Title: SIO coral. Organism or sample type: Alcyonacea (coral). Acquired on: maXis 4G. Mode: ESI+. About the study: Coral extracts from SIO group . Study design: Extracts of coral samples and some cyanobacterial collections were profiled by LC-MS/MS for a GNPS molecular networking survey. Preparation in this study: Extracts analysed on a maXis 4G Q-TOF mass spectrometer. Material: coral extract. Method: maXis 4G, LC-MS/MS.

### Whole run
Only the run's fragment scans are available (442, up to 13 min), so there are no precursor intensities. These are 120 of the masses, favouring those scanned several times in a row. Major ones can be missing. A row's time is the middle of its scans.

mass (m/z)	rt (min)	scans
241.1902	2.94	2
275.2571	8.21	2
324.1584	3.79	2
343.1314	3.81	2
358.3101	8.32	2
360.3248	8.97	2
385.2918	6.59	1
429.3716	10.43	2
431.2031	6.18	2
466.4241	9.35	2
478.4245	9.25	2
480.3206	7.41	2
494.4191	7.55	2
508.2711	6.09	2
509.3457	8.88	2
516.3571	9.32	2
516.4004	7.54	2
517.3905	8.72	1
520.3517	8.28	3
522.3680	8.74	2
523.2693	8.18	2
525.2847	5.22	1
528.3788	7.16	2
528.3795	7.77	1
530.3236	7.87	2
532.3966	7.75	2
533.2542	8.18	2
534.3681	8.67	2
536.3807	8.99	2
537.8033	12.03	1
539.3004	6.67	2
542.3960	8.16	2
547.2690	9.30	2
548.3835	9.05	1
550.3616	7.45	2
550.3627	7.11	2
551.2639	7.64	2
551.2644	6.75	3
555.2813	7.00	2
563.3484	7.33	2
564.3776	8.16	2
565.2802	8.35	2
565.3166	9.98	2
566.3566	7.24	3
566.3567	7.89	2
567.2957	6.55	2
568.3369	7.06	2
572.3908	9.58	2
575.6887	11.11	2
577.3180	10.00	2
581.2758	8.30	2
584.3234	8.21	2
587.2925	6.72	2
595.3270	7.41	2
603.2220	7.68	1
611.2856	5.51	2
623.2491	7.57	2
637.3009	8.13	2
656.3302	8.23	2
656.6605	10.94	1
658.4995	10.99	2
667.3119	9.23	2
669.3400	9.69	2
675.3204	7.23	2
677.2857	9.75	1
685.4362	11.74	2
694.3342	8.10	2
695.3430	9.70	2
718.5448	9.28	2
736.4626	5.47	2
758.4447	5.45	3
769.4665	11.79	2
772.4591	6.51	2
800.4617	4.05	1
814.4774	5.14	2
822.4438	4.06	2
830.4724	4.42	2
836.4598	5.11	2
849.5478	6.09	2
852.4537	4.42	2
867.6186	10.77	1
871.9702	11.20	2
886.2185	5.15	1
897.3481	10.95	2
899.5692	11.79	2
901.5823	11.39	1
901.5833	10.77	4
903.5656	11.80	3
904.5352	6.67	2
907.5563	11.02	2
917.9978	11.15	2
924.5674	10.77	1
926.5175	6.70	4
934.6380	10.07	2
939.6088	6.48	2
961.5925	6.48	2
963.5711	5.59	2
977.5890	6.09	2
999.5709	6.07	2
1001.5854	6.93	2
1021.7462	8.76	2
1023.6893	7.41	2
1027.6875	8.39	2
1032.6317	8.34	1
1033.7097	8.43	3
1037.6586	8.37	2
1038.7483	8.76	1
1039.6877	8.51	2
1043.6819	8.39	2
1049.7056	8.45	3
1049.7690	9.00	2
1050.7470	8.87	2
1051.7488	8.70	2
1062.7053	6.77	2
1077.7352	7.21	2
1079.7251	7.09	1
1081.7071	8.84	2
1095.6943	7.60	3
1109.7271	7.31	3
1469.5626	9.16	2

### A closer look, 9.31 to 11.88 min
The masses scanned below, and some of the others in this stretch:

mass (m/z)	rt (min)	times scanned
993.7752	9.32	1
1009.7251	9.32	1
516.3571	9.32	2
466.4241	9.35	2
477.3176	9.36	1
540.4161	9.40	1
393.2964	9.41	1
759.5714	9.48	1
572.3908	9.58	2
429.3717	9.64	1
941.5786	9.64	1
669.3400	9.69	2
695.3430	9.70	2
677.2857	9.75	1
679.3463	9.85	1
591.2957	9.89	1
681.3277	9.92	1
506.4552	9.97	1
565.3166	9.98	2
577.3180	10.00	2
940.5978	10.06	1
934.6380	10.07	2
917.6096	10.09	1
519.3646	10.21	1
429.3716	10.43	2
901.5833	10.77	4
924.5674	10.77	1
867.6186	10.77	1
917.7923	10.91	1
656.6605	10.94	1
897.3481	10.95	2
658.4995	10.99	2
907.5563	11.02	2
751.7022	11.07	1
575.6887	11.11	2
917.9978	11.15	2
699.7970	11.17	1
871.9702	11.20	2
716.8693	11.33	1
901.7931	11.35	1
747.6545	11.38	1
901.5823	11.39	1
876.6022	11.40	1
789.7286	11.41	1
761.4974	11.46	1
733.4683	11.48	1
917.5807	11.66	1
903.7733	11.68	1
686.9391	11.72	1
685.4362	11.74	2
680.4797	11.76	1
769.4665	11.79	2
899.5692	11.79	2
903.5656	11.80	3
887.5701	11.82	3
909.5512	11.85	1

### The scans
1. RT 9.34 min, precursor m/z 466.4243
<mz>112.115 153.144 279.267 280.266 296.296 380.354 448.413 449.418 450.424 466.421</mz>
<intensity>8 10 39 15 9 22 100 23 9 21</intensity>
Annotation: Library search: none. Ranked ion formulas (unconfirmed): C29H56NO3+ 0.79. Top candidate: [M+H]+ of C29H55NO3. Assuming C29H56NO3+: fragment formulas: 448.413 C29H54NO2+, 279.267 C19H35O+. Mass differences fit H2O to 448.413.

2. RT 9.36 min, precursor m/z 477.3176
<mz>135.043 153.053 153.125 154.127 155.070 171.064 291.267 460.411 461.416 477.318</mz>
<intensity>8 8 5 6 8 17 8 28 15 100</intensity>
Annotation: Best ion formula, uncertain: C26H46NaO6+. This scan alone may not settle the call.

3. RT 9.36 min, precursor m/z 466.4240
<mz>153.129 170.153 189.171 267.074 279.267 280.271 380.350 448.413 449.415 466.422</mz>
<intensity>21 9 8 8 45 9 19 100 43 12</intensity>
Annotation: Best ion formula, uncertain: C29H56NO3+.
Annotated peaks: 170.153 C10H20NO+; 279.267 C19H35O+; 380.350 C24H46NO2+; 448.413 C29H54NO2+; 466.422 C29H56NO3+ precursor
Ranked candidates for C29H55NO3 [M+H]+: N-[(E)-16,18-dihydroxyoctadec-14-enyl]undec-2-enamide, CCCCCCCCC=CC(=O)NCCCCCCCCCCCCCC=CC(O)CCO: 0.08; other: 0.92

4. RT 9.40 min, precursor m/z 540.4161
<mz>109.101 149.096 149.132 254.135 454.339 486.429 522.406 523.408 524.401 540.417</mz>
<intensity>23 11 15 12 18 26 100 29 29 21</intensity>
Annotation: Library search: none. No formula scored well. Mass differences fit H2O to 522.406. Low-mass fragments fit 149.132 C11H17+, 149.096 C10H13O+, 109.101 C8H13+.

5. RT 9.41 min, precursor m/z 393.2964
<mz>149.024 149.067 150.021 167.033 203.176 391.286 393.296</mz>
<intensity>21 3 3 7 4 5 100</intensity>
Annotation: Best ion formula, uncertain: C22H42NaO4+. This scan alone may not settle the call.

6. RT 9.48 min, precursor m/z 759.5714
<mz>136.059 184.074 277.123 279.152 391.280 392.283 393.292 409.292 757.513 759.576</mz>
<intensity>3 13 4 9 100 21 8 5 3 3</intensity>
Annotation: Best ion formula, uncertain: C44H80NaO8+.
Annotated peaks: 391.280 C22H40NaO4+; 759.576 C44H80NaO8+ precursor

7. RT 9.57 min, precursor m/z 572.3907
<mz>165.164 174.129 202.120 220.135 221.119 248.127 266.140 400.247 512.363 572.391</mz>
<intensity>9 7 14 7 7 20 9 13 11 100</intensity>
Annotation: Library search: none. No formula scored well. Low-mass fragments fit 165.164 C12H21+.

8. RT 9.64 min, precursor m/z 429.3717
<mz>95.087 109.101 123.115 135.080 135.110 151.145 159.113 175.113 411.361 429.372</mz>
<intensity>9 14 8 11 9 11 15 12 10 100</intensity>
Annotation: Composition C29H49O2+; not identified further.

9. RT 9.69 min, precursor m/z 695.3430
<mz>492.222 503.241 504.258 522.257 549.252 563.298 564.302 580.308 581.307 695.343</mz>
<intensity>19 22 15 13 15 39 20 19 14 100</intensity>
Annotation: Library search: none. Ranked ion formulas (unconfirmed): C40H47N4O7+ 0.13. Mass differences fit C5H8O4 to 563.298.

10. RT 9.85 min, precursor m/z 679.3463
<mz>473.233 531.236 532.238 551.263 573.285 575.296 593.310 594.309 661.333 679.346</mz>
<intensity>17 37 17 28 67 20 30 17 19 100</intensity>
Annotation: C40H47N4O6+; most likely C40H46N4O6 as [M+H]+. No structure assigned.
Annotated peaks: 531.236 C33H31N4O3+; 551.263 C33H35N4O4+; 573.285 C36H37N4O3+; 575.296 C33H41N3O6+•; 593.310 C36H41N4O4+; 661.333 C40H45N4O5+; 679.346 C40H47N4O6+ precursor

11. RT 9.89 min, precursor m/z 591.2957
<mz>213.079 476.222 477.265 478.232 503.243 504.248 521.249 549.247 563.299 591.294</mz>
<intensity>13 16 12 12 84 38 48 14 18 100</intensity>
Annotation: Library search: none. No formula scored well. Mass differences fit CO to 563.299, C3H6 to 549.247.

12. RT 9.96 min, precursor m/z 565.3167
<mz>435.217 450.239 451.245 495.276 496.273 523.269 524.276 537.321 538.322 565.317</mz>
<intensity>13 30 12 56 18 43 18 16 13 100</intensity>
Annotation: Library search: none. No formula scored well. Mass differences fit CO to 537.321, C3H6 to 523.269.

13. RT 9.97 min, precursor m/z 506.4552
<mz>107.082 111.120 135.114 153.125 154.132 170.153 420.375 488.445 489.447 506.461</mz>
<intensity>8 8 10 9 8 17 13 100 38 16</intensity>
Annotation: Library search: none. No formula scored well. Mass differences fit H2O to 488.445.

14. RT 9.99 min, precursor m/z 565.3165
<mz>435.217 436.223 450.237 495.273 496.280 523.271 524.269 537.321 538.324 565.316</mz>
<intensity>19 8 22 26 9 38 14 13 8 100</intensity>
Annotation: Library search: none. No formula scored well. Mass differences fit CO to 537.321, C3H6 to 523.271.

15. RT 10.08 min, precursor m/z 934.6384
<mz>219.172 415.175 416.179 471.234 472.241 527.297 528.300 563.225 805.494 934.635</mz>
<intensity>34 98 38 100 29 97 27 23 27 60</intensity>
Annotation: Tentatively CC(C)(C)c1cc(CCC(=O)OCC(CO)(COC(=O)CCc2cc(C(C)(C)C)c(O)c(C(C)(C)C)c2)COC(=O)CCc2cc(C(C)(C)C)c(O)c(C(C)(C)C)c2)cc(C(C)(C)C)c1O or a related isomer (C56H84O10, [M+NH4]+). This ion alone may not settle the call.
Annotated peaks: 415.175 C23H27O7+; 471.234 C27H35O7+; 527.297 C31H43O7+; 934.635 C56H88NO10+ precursor

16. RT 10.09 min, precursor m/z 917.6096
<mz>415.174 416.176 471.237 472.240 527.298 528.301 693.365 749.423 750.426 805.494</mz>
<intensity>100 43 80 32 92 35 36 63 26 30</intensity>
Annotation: Elutes with scan 15, and together they fit one molecule, C56H84O10, as [M+NH4]+ there and [M+H]+ here. Tentatively CC(C)(C)c1cc(CCC(=O)OCC(CO)(COC(=O)CCc2cc(C(C)(C)C)c(O)c(C(C)(C)C)c2)COC(=O)CCc2cc(C(C)(C)C)c(O)c(C(C)(C)C)c2)cc(C(C)(C)C)c1O (C56H84O10, [M+H]+).
Annotated peaks: 415.174 C23H27O7+; 471.237 C27H35O7+; 527.298 C31H43O7+; 693.365 C40H53O10+; 749.423 C44H61O10+
Ranked candidates for C56H84O10 [M+H]+: CC(C)(C)c1cc(CCC(=O)OCC(CO)(COC(=O)CCc2cc(C(C)(C)C)c(O)c(C(C)(C)C)c2)COC(=O)CCc2cc(C(C)(C)C)c(O)c(C(C)(C)C)c2)cc(C(C)(C)C)c1O: 0.63; other: 0.37

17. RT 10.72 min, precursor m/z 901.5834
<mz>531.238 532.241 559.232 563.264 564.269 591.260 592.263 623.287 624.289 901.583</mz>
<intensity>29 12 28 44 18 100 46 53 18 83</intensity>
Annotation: C56H77N4O6+; most likely C56H76N4O6 as [M+H]+. No structure assigned.
Annotated peaks: 531.238 C33H31N4O3+; 559.232 C34H31N4O4+; 563.264 C34H35N4O4+; 591.260 C35H35N4O5+; 623.287 C36H39N4O6+; 901.583 C56H77N4O6+ precursor
Ranked candidates for C56H76N4O6 [M+H]+: C=CC1=C(C)C2=NC1=CC1=NC(=CC3=C(C)C4=C(O)C(OC)(C(=O)OC)C(=C5NC(=C2)C(C)C5CCC(=O)OCC=C(C)CCCC(C)CCCC(C)CCCC(C)C)C4=N3)C(CC)=C1C: 0.19; other: 0.81

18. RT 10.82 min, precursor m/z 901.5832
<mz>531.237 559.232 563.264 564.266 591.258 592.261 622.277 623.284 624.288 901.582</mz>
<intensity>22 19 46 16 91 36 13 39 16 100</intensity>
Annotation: Best ion formula, uncertain: C56H77N4O6+. This scan alone may not settle the call.
Annotated peaks: 531.237 C33H31N4O3+; 559.232 C34H31N4O4+; 563.264 C34H35N4O4+; 591.258 C35H35N4O5+; 622.277 C36H38N4O6+•; 623.284 C36H39N4O6+; 901.582 C56H77N4O6+ precursor
Ranked candidates for C56H76N4O6 [M+H]+: C=CC1=C(C)C2=NC1=CC1=NC(=CC3=C(C)C4=C(O)C(OC)(C(=O)OC)C(=C5NC(=C2)C(C)C5CCC(=O)OCC=C(C)CCCC(C)CCCC(C)CCCC(C)C)C4=N3)C(CC)=C1C: 0.12; other: 0.88

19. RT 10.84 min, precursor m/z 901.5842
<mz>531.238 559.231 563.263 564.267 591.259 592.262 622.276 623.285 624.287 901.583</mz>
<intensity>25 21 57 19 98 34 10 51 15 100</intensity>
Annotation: Best ion formula, uncertain: C56H77N4O6+. This scan alone may not settle the call.
Annotated peaks: 531.238 C33H31N4O3+; 559.231 C34H31N4O4+; 563.263 C34H35N4O4+; 591.259 C35H35N4O5+; 622.276 C36H38N4O6+•; 623.285 C36H39N4O6+; 901.583 C56H77N4O6+ precursor
Ranked candidates for C56H76N4O6 [M+H]+: C=CC1=C(C)C2=NC1=CC1=NC(=CC3=C(C)C4=C(O)C(OC)(C(=O)OC)C(=C5NC(=C2)C(C)C5CCC(=O)OCC=C(C)CCCC(C)CCCC(C)CCCC(C)C)C4=N3)C(CC)=C1C: 0.12; other: 0.88

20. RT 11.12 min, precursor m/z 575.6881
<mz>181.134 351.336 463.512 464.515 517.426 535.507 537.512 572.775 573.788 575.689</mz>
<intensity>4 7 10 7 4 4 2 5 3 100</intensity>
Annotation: Likely inorganic or metal-containing ion.

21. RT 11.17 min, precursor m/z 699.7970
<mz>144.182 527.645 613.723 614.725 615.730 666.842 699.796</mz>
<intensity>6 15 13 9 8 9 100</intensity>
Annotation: Likely inorganic or metal-containing ion.

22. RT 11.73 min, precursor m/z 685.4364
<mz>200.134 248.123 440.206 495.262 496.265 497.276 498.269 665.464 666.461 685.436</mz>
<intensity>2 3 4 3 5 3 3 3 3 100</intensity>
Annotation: Best ion formula, uncertain: C42H63NaO4P+. This ion alone may not settle the call.

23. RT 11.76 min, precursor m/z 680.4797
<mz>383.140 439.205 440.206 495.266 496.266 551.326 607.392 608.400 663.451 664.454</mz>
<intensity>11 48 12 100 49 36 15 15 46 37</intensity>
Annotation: [M+NH4]+ of C42H63O4P, probably Tris(2,4-di-tert-butylphenyl)phosphate, CC(C)(C)c1ccc(OP(=O)(Oc2ccc(C(C)(C)C)cc2C(C)(C)C)Oc2ccc(C(C)(C)C)cc2C(C)(C)C)c(C(C)(C)C)c1. Class: Organic phosphoric acids and derivatives.
Annotated peaks: 383.140 C22H24O4P+; 495.266 C30H40O4P+; 551.326 C34H48O4P+; 607.392 C38H56O4P+; 608.400 C38H57O4P+•; 663.451 C42H64O4P+
Ranked candidates for C42H63O4P [M+NH4]+: Tris(2,4-di-tert-butylphenyl)phosphate, CC(C)(C)c1ccc(OP(=O)(Oc2ccc(C(C)(C)C)cc2C(C)(C)C)Oc2ccc(C(C)(C)C)cc2C(C)(C)C)c(C(C)(C)C)c1: 0.83; other: 0.17

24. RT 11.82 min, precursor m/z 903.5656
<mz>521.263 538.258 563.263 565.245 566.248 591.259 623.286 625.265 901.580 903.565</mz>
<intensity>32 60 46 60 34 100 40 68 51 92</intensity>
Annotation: C55H75N4O7+; most likely C55H74N4O7 as [M+H]+. No structure assigned. This scan alone may not settle the call.
Annotated peaks: 521.263 C30H37N2O6+; 538.258 C34H36NO5+; 563.263 C34H35N4O4+; 565.245 C33H33N4O5+; 566.248 C33H34N4O5+•; 591.259 C35H35N4O5+; 623.286 C36H39N4O6+; 625.265 C35H37N4O7+; 903.565 C55H75N4O7+ precursor
Ranked candidates for C55H74N4O7 [M+H]+: C=Cc1c(C)c2cc3nc(c4c5nc(cc6[nH]c(cc1[nH]2)c(C)c6CC)C(C)=C5C(=O)OC4(O)C(=O)OC)C(CCC(=O)OCC=C(C)CCCC(C)CCCC(C)CCCC(C)C)C3C: 0.34; other: 0.66

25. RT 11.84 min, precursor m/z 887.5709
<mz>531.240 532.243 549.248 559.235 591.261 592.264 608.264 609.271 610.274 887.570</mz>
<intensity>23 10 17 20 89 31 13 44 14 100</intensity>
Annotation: Best ion formula, uncertain: C55H75N4O6+. This scan alone may not settle the call.
Annotated peaks: 531.240 C33H31N4O3+; 549.248 C33H33N4O4+; 559.235 C34H31N4O4+; 591.261 C35H35N4O5+; 608.264 C35H36N4O6+•; 609.271 C35H37N4O6+; 887.570 C55H75N4O6+ precursor
Ranked candidates for C55H74N4O6 [M+H]+: Bacteriochlorophyll B, CC=C1c2cc3[nH]c4c(c3C)C(=O)C(C(=O)OC)c4c3nc(cc4[nH]c(cc(n2)C1C)c(C(C)=O)c4C)C(C)C3CCC(=O)OCC=C(C)CCCC(C)CCCC(C)CCCC(C)C: 0.20; other: 0.80

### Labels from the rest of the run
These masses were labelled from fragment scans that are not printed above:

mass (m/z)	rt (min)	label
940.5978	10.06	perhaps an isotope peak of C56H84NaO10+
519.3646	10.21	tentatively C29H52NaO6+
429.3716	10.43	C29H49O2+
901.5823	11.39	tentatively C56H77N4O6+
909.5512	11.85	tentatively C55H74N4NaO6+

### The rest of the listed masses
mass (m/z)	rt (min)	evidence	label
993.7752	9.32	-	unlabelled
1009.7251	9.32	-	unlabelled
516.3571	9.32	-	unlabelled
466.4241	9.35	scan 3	tentatively C29H56NO3+
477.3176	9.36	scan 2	tentatively C26H46NaO6+
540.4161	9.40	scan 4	unlabelled
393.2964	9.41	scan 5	tentatively C22H42NaO4+
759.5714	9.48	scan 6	tentatively C44H80NaO8+
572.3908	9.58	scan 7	unlabelled
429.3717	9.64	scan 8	probably C29H49O2+
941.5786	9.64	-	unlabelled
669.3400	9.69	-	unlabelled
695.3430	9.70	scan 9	unlabelled
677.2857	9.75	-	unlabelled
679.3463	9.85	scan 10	probably C40H46N4O6 [M+H]+
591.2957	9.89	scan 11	unlabelled
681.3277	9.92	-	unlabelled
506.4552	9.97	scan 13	unlabelled
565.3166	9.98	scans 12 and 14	unlabelled
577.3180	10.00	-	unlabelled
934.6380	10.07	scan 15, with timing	probably [M+NH4]+ of the molecule that gives 917.6096 (C56H84O10), usually a lab contaminant
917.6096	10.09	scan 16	tentatively CC(C)(C)c1cc(CCC(=O)OCC(CO)(COC(=O)CCc2cc(C(C)(C)C)c(O)c(C(C)(C)C)c2)COC(=O)CCc2cc(C(C)(C)C)c(O)c(C(C)(C)C)c2)cc(C(C)(C)C)c1O, C56H84O10 [M+H]+, usually a lab contaminant
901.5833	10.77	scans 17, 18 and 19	probably C56H76N4O6 [M+H]+
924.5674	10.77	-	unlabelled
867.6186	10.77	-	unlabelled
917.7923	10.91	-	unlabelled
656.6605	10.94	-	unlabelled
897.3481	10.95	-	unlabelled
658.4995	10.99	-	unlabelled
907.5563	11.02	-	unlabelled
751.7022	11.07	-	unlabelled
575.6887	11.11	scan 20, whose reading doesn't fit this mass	unlabelled
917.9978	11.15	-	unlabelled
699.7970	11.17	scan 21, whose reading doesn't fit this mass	unlabelled
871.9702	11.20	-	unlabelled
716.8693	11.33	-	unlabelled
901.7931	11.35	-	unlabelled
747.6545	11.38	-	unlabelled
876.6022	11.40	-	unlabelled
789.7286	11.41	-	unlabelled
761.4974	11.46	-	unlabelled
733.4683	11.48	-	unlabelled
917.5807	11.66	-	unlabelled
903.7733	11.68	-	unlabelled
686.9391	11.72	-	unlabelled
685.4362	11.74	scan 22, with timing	probably [M+Na]+ of the molecule that gives 680.4797 (likely Tris(2,4-di-tert-butylphenyl)phosphate), usually a lab contaminant
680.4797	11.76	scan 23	likely Tris(2,4-di-tert-butylphenyl)phosphate, C42H63O4P [M+NH4]+, usually a lab contaminant
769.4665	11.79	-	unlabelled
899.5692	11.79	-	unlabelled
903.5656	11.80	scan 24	probably C55H74N4O7 [M+H]+
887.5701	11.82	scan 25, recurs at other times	tentatively C55H75N4O6+ (perhaps background, or a peak's tail)

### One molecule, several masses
- At 10.09 min, 2 masses probably come from one molecule, tentatively CC(C)(C)c1cc(CCC(=O)OCC(CO)(COC(=O)CCc2cc(C(C)(C)C)c(O)c(C(C)(C)C)c2)COC(=O)CCc2cc(C(C)(C)C)c(O)c(C(C)(C)C)c2)cc(C(C)(C)C)c1O (C56H84O10), usually a lab contaminant: 917.6096 [M+H]+ and 934.6380 [M+NH4]+.
- At 11.76 min, 2 masses probably come from one molecule, likely Tris(2,4-di-tert-butylphenyl)phosphate (C42H63O4P), usually a lab contaminant: 680.4797 [M+NH4]+ and 685.4362 [M+Na]+.